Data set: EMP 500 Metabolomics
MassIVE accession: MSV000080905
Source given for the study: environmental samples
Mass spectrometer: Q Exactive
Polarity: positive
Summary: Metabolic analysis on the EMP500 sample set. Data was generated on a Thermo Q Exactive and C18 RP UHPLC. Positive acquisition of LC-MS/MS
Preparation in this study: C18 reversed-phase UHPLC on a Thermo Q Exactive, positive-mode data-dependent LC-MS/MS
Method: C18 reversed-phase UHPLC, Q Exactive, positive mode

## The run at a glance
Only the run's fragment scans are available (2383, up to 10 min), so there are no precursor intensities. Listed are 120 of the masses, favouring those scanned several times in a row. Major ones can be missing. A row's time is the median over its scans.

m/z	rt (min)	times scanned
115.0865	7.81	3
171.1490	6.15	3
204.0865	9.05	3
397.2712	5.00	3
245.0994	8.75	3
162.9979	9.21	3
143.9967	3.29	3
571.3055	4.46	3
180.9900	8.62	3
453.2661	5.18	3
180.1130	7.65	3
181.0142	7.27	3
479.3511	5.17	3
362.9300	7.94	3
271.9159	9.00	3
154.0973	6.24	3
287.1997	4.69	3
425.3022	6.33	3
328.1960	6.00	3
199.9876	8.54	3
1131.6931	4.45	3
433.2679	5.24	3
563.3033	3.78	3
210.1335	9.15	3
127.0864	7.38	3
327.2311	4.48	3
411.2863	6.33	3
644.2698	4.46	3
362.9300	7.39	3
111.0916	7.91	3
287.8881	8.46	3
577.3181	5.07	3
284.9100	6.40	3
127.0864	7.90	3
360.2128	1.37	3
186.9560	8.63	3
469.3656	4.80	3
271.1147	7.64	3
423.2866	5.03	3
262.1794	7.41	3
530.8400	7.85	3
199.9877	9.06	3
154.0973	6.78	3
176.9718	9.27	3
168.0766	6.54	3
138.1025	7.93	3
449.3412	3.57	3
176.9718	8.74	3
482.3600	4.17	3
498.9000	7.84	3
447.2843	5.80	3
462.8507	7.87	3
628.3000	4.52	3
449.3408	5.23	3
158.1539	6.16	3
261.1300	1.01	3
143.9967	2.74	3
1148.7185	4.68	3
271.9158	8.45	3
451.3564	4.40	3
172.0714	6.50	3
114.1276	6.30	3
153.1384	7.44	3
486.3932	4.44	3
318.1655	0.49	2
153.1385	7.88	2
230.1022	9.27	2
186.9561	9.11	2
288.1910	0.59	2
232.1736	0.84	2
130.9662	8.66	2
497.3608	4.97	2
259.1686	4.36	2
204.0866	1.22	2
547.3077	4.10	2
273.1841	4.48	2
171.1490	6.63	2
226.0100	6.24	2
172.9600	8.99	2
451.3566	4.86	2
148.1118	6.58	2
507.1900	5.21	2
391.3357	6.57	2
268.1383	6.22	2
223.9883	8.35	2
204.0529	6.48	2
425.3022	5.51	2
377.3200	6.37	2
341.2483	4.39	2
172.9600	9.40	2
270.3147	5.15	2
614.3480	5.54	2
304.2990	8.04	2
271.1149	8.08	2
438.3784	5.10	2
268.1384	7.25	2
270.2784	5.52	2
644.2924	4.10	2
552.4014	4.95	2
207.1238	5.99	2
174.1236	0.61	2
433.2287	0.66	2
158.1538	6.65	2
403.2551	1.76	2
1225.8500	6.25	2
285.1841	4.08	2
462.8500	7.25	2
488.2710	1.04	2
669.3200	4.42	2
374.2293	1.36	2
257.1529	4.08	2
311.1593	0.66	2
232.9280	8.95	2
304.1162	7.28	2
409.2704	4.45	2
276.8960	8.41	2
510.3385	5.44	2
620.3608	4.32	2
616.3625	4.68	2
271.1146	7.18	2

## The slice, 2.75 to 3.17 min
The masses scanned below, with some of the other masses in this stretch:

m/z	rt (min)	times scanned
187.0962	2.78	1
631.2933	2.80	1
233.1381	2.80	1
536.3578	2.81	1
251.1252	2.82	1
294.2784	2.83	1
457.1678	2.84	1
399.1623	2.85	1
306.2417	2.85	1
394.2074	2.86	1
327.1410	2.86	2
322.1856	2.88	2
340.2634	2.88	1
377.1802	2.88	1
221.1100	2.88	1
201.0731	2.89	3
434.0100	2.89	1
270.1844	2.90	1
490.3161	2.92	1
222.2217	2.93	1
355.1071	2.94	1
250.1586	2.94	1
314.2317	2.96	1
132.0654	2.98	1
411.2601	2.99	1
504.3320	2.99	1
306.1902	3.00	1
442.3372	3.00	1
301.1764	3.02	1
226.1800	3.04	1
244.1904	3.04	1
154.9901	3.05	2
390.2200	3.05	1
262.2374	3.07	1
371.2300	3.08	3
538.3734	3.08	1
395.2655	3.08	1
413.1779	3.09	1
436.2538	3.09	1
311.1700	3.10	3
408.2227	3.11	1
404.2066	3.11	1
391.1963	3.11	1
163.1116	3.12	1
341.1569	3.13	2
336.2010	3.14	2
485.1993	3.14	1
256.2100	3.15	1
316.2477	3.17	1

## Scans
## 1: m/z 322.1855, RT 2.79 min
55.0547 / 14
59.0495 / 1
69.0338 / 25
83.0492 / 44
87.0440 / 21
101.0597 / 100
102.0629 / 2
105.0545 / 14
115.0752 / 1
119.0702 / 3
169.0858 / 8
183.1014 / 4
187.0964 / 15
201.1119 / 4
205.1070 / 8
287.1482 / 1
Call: Peaks explained: 101.0597 C5H9O2+, 87.0440 C4H7O2+, 83.0492 C5H7O+, 69.0338 C4H5O+. C14H28NO7+; most likely C14H24O7 as [M+NH4]+. No structure assigned. Confidence 0.98.

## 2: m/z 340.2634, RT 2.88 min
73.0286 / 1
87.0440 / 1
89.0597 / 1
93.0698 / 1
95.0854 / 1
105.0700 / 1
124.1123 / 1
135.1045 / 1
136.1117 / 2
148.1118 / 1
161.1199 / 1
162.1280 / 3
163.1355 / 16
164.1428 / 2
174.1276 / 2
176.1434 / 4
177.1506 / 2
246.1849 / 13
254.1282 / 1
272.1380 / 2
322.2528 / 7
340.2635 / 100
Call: C23H34NO+; most likely C23H33NO as [M+H]+. No structure assigned. Confidence 0.77.

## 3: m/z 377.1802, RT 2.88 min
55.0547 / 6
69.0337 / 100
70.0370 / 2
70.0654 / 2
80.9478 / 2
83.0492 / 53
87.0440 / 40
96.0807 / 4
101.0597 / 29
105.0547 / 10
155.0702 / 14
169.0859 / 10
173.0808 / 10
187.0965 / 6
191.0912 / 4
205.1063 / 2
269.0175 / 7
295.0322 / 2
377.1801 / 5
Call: Assigned product ions: 173.0808 C8H13O4+, 155.0702 C8H11O3+, 101.0597 C5H9O2+, 87.0440 C4H7O2+, 83.0492 C5H7O+, 69.0337 C4H5O+. Ion formula C17H29O9+; adduct and structure open. Confidence 0.98. Class: Carboxylic acids and derivatives.

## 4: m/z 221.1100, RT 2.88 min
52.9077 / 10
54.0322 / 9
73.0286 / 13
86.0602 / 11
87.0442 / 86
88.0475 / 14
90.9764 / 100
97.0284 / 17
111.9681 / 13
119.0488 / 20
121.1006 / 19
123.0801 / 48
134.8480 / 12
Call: Small ions: 121.1006 C9H13+.

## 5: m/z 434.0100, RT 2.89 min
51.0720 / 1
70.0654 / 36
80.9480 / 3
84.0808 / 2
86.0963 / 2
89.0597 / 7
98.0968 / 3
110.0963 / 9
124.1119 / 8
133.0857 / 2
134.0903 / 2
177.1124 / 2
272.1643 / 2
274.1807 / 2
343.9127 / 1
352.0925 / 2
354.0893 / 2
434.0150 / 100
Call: Small ions: 124.1119 C8H14N+, 110.0963 C7H12N+, 98.0968 C6H12N+, 89.0597 C4H9O2+, 70.0654 C4H8N+. Often a marker: 89.0597 (polyethylene glycol unit), 70.0654 (proline immonium); isomers are possible.

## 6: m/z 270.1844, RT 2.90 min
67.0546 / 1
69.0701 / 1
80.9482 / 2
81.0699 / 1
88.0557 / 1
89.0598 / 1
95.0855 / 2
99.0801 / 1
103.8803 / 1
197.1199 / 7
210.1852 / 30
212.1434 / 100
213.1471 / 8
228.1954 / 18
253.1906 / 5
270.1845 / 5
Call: C18H24NO+; most likely C18H23NO as [M+H]+. No structure assigned. Confidence 0.94.
Ranked candidates for C18H23NO [M+H]+: CC(=O)CCc1c(C)[nH]c2cc3c(cc12)CCCCC3 0.14; none of these 0.86

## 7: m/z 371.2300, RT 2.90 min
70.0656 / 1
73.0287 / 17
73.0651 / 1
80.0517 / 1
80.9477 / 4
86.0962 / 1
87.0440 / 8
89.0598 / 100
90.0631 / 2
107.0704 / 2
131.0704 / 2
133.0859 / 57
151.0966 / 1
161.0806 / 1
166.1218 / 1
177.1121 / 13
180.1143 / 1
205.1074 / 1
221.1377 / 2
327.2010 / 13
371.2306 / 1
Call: Likely Octaethylene glycol, OCCOCCOCCOCCOCCOCCOCCOCCO or a close isomer (C16H34O9, [M+H]+). Confidence 0.77.
Ranked candidates for C16H34O9 [M+H]+: Octaethylene glycol, OCCOCCOCCOCCOCCOCCOCCOCCO 0.46; none of these 0.54

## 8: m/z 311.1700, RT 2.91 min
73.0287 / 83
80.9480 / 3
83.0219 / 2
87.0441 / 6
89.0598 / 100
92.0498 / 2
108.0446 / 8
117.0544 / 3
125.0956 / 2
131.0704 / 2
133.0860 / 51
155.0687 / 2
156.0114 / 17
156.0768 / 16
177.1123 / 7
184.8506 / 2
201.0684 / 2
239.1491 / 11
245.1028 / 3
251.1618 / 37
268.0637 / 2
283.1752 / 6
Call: C13H27O8+; most likely C13H26O8 as [M+H]+. No structure assigned. Confidence 0.95. Class: Carboxylic acids and derivatives.
Ranked candidates for C13H26O8 [M+H]+: O=COCCOCCOCCOCCOCCOCCO 0.56; O=C(O)CCOCCOCCOCCOCCOCCO 0.03; none of these 0.41

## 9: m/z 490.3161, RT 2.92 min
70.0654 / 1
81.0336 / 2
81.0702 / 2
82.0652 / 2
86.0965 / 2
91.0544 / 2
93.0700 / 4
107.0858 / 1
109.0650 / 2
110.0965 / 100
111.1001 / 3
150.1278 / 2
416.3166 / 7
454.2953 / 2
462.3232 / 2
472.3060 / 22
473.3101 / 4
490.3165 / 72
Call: Fragment formulas: 472.3060 C28H42NO5+, 110.0965 C7H12N+. Ion formula C28H44NO6+; adduct and structure open. Confidence 1.00.

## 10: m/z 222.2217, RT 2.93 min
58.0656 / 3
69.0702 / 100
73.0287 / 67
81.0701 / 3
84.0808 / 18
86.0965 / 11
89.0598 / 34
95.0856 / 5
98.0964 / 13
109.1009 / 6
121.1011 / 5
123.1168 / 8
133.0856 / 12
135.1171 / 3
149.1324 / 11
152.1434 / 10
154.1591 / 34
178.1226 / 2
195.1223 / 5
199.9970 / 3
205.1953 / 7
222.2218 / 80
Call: Assigned ions: 154.1591 C10H20N+, 84.0808 C5H10N+, 69.0702 C5H9+. C15H28N+; most likely C15H27N as [M+H]+. No structure assigned. Confidence 0.90.
Ranked candidates for C15H27N [M+H]+: 3-methyl-N,N-bis(3-methylbut-2-enyl)but-2-en-1-amine, CC(C)=CCN(CC=C(C)C)CC=C(C)C 0.48; none of these 0.52

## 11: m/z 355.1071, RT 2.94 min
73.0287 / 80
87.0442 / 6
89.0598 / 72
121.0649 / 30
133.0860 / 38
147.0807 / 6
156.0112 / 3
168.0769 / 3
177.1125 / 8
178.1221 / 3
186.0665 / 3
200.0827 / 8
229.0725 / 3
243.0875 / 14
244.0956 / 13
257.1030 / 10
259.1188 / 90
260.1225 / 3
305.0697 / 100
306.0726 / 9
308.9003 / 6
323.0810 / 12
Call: Mass differences fit CH4O to 323.0810. Best ion formula, uncertain: C14H19N4O5S+. Confidence 0.69.

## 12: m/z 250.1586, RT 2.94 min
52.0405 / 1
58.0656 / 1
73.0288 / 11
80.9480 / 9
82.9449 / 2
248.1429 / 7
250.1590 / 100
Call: Best ion formula, uncertain: C18H20N+. This ion alone may not settle the call.

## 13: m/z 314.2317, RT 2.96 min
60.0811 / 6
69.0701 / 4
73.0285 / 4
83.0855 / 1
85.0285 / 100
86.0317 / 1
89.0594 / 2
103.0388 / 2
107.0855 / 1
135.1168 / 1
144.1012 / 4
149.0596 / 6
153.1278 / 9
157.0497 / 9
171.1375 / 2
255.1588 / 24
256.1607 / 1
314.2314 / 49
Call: Assigned product ions: 255.1588 C14H23O4+, 157.0497 C7H9O4+, 153.1278 C10H17O+, 149.0596 C9H9O2+, 85.0285 C4H5O2+, 60.0811 C3H10N+. Level 3: CAR 10:1 | C17H31NO4 | [M+H]+.

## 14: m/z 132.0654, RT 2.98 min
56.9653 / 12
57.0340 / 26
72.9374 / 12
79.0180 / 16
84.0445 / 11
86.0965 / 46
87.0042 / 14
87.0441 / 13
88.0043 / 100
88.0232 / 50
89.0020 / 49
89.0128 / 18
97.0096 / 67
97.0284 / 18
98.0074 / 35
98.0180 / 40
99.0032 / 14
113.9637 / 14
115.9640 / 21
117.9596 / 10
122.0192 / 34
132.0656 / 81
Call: Mass differences fit H2O + NH3 to 97.0284, CH3NO to 87.0441, C2H5NO2 to 57.0340. Best ion formula, uncertain: C5H10NO3+. This spectrum alone may not be enough to confirm it. Much of the strong signal is not assigned to this ion.

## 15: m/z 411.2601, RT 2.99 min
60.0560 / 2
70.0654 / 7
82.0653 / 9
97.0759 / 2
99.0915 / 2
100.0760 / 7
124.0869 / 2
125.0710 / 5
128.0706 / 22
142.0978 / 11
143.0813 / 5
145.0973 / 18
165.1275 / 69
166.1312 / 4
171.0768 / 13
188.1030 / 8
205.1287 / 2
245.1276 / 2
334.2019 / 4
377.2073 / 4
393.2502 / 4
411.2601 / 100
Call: C20H35N4O5+; most likely C20H34N4O5 as [M+H]+. No structure assigned. Confidence 0.74.

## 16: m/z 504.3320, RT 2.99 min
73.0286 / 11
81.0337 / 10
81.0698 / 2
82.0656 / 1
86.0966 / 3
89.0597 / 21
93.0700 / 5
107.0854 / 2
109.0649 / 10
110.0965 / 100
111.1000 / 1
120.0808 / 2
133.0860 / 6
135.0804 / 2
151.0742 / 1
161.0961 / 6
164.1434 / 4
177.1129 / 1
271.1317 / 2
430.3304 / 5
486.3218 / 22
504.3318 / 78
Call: Ion formula C29H46NO6+; adduct and structure open. Confidence 1.00.

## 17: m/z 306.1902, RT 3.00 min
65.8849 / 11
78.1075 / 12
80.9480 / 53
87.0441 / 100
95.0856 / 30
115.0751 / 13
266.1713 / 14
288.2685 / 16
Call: Assigned product ions: 115.0751 C6H11O2+, 95.0856 C7H11+, 87.0441 C4H7O2+. Best ion formula, uncertain: C14H28NO6+. Confidence 0.51.

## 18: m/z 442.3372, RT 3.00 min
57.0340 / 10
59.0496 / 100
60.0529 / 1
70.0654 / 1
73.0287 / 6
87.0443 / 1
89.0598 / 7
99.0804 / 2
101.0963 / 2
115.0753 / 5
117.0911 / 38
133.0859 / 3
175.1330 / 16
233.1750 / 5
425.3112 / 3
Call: Likely PPG (7), CC(O)COC(C)COC(C)COC(C)COC(C)COC(C)COC(C)CO (C21H44O8, [M+NH4]+). Confidence 0.86. Class: Organooxygen compounds.
Ranked candidates for C21H44O8 [M+NH4]+: PPG (7), CC(O)COC(C)COC(C)COC(C)COC(C)COC(C)COC(C)CO 0.86; CC(O)COCC(C)OCC(C)OCC(C)OCC(C)OCC(C)OCC(C)O 0.03; none of these 0.11

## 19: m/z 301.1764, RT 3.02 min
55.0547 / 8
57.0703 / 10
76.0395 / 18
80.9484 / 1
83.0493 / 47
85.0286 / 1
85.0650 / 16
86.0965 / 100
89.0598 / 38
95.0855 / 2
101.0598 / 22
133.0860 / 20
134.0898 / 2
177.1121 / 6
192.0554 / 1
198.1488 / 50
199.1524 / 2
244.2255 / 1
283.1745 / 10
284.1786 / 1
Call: C14H25N2O5+; most likely C14H24N2O5 as [M+H]+. No structure assigned. A better scan would help confirm this. Confidence 0.76.

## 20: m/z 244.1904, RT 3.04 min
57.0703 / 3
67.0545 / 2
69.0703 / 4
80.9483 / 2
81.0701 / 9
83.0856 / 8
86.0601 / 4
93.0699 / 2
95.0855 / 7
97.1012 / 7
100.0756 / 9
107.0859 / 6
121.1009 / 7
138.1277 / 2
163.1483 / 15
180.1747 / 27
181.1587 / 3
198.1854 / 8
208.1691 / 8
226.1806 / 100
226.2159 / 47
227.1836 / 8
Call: C13H26NO3+; most likely C13H25NO3 as [M+H]+. No structure assigned. Confidence 0.97.
Ranked candidates for C13H25NO3 [M+H]+: 13-amino-13-oxotridecanoic acid, NC(=O)CCCCCCCCCCCC(=O)O (in silico) 0.09; N-Undecanoylglycine, CCCCCCCCCCC(=O)NCC(=O)O 0.05; none of these 0.86

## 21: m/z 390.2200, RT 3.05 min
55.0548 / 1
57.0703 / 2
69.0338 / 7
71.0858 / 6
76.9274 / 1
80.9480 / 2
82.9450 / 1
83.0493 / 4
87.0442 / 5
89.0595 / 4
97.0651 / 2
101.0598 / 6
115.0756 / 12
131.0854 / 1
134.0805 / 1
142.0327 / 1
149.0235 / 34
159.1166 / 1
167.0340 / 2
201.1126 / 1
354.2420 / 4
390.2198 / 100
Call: Small ions: 115.0756 C6H11O2+, 101.0598 C5H9O2+, 87.0442 C4H7O2+, 71.0858 C5H11+, 69.0338 C4H5O+.

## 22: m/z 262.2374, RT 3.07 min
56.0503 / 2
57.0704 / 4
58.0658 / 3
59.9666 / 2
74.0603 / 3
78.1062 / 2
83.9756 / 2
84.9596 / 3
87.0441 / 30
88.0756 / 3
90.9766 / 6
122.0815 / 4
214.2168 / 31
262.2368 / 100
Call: Best ion formula, uncertain: C14H32NO3+. Confidence 0.75.
Ranked candidates for C14H32NO3 [M]+: CCCCCCCCCC[N+](CO)(CO)CCO (in silico) 0.08; CCCCCCCCCC[N+](O)(CCO)CCO (in silico) 0.05; none of these 0.87

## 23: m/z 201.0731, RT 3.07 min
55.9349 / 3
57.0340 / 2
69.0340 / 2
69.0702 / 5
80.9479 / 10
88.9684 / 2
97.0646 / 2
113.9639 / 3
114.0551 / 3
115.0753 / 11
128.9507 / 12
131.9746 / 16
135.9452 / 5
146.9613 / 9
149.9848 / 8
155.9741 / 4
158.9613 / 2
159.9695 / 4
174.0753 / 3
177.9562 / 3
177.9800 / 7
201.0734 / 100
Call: Likely inorganic or metal-containing ion. Confidence 0.80.

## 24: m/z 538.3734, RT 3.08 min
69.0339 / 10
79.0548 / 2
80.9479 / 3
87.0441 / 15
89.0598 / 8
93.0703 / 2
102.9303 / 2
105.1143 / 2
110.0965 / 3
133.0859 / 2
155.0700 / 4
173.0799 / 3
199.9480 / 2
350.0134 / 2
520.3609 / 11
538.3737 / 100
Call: Formula C30H51NO7 ([M+H]+), rings plus double bonds: 6. No structure assigned.

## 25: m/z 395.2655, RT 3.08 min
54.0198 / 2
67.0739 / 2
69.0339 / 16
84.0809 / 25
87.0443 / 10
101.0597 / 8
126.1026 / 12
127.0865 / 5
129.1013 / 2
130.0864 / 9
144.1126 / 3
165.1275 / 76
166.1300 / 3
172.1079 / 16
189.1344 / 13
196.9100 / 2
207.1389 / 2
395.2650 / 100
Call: Assigned ions: 172.1079 C7H14N3O2+, 165.1275 C11H17O+, 84.0809 C5H10N+, 69.0339 C4H5O+. C20H35N4O4+; most likely C20H34N4O4 as [M+H]+. No structure assigned. Confidence 0.74. Class: Carboxylic acids and derivatives.

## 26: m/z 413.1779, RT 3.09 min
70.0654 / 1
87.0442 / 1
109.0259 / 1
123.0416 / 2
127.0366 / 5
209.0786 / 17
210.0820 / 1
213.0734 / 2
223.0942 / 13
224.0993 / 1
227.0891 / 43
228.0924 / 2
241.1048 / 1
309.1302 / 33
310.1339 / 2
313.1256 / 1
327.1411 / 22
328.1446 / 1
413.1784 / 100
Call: Fragment formulas: 327.1411 C14H24NaO7+, 309.1302 C14H22NaO6+, 227.0891 C9H16NaO5+. C18H30NaO9+; most likely C18H30O9 as [M+Na]+. No structure assigned. Confidence 0.95.

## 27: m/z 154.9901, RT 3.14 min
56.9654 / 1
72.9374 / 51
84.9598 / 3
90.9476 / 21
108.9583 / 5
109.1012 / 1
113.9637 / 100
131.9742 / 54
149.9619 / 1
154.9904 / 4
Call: Likely inorganic or metal-containing ion. Confidence 0.80.

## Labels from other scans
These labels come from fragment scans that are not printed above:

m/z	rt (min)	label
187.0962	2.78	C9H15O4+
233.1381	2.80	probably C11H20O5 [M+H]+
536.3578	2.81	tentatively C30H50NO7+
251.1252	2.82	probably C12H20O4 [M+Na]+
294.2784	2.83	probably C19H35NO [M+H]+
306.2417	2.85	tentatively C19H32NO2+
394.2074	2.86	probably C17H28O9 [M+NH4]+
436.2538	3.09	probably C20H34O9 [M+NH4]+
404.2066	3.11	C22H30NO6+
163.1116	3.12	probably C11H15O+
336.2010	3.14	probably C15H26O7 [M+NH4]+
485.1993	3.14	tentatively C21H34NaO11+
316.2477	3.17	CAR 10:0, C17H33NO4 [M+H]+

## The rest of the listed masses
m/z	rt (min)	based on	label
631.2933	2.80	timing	probably [2M+Na]+ of the molecule that gives 322.1856 (C14H24O7)
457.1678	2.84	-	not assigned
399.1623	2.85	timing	probably [M+Na]+ of the molecule that gives 394.2074 (C17H28O9)
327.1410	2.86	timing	probably [M+Na]+ of the molecule that gives 322.1856 (C14H24O7)
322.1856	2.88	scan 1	probably C14H24O7 [M+NH4]+
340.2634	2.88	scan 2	probably C23H33NO [M+H]+
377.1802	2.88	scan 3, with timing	probably [M+H]+ of the molecule that gives 394.2074 (C17H28O9)
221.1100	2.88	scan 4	not assigned
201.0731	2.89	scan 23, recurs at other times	probably an inorganic or metal-containing ion (perhaps background, or a peak's tail)
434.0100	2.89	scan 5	not assigned
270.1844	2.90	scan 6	probably C18H23NO [M+H]+
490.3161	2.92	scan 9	C28H44NO6+
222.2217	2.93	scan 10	probably C15H27N [M+H]+
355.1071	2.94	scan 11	tentatively C14H19N4O5S+
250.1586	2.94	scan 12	tentatively C18H20N+
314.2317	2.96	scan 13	CAR 10:1, C17H31NO4 [M+H]+
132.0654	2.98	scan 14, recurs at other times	tentatively C5H10NO3+ (the spectrum may be mixed) (perhaps background, or a peak's tail)
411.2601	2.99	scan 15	probably C20H34N4O5 [M+H]+
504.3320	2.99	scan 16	C29H46NO6+
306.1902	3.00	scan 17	tentatively C14H28NO6+
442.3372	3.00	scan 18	likely PPG (7), C21H44O8 [M+NH4]+, usually a lab contaminant
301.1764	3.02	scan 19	probably C14H24N2O5 [M+H]+
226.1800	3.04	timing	probably [M+H-H2O]+ of the molecule that gives 244.1904 (C13H25NO3)
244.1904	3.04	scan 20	probably C13H25NO3 [M+H]+
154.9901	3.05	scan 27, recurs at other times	probably an inorganic or metal-containing ion (perhaps background, or a peak's tail)
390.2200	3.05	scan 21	not assigned
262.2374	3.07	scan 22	tentatively C14H32NO3+
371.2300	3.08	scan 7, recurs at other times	likely Octaethylene glycol or an isomer, C16H34O9 [M+H]+, usually a lab contaminant (perhaps background, or a peak's tail)
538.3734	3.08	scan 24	probably C30H51NO7 [M+H]+
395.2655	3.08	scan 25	probably C20H34N4O4 [M+H]+
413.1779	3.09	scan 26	probably C18H30O9 [M+Na]+
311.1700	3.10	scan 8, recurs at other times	probably C13H26O8 [M+H]+ (perhaps background, or a peak's tail)
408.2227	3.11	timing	probably [M+NH4]+ of the molecule that gives 413.1779 (C18H30O9)
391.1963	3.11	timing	probably [M+H]+ of the molecule that gives 413.1779 (C18H30O9)
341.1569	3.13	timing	probably [M+Na]+ of the molecule that gives 336.2010 (C15H26O7)
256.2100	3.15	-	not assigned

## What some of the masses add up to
- At 2.86 min, 3 masses probably come from one molecule, C17H28O9: 394.2074 [M+NH4]+, 377.1802 [M+H]+ and 399.1623 [M+Na]+.
- At 2.88 min, 3 masses probably come from one molecule, C14H24O7: 322.1856 [M+NH4]+, 327.1410 [M+Na]+ and 631.2933 [2M+Na]+.
- At 3.04 min, 2 masses probably come from one molecule, C13H25NO3: 244.1904 [M+H]+ and 226.1800 [M+H-H2O]+.
- At 3.09 min, 3 masses probably come from one molecule, C18H30O9: 413.1779 [M+Na]+, 391.1963 [M+H]+ and 408.2227 [M+NH4]+.
- At 3.14 min, 2 masses probably come from one molecule, C15H26O7: 336.2010 [M+NH4]+ and 341.1569 [M+Na]+.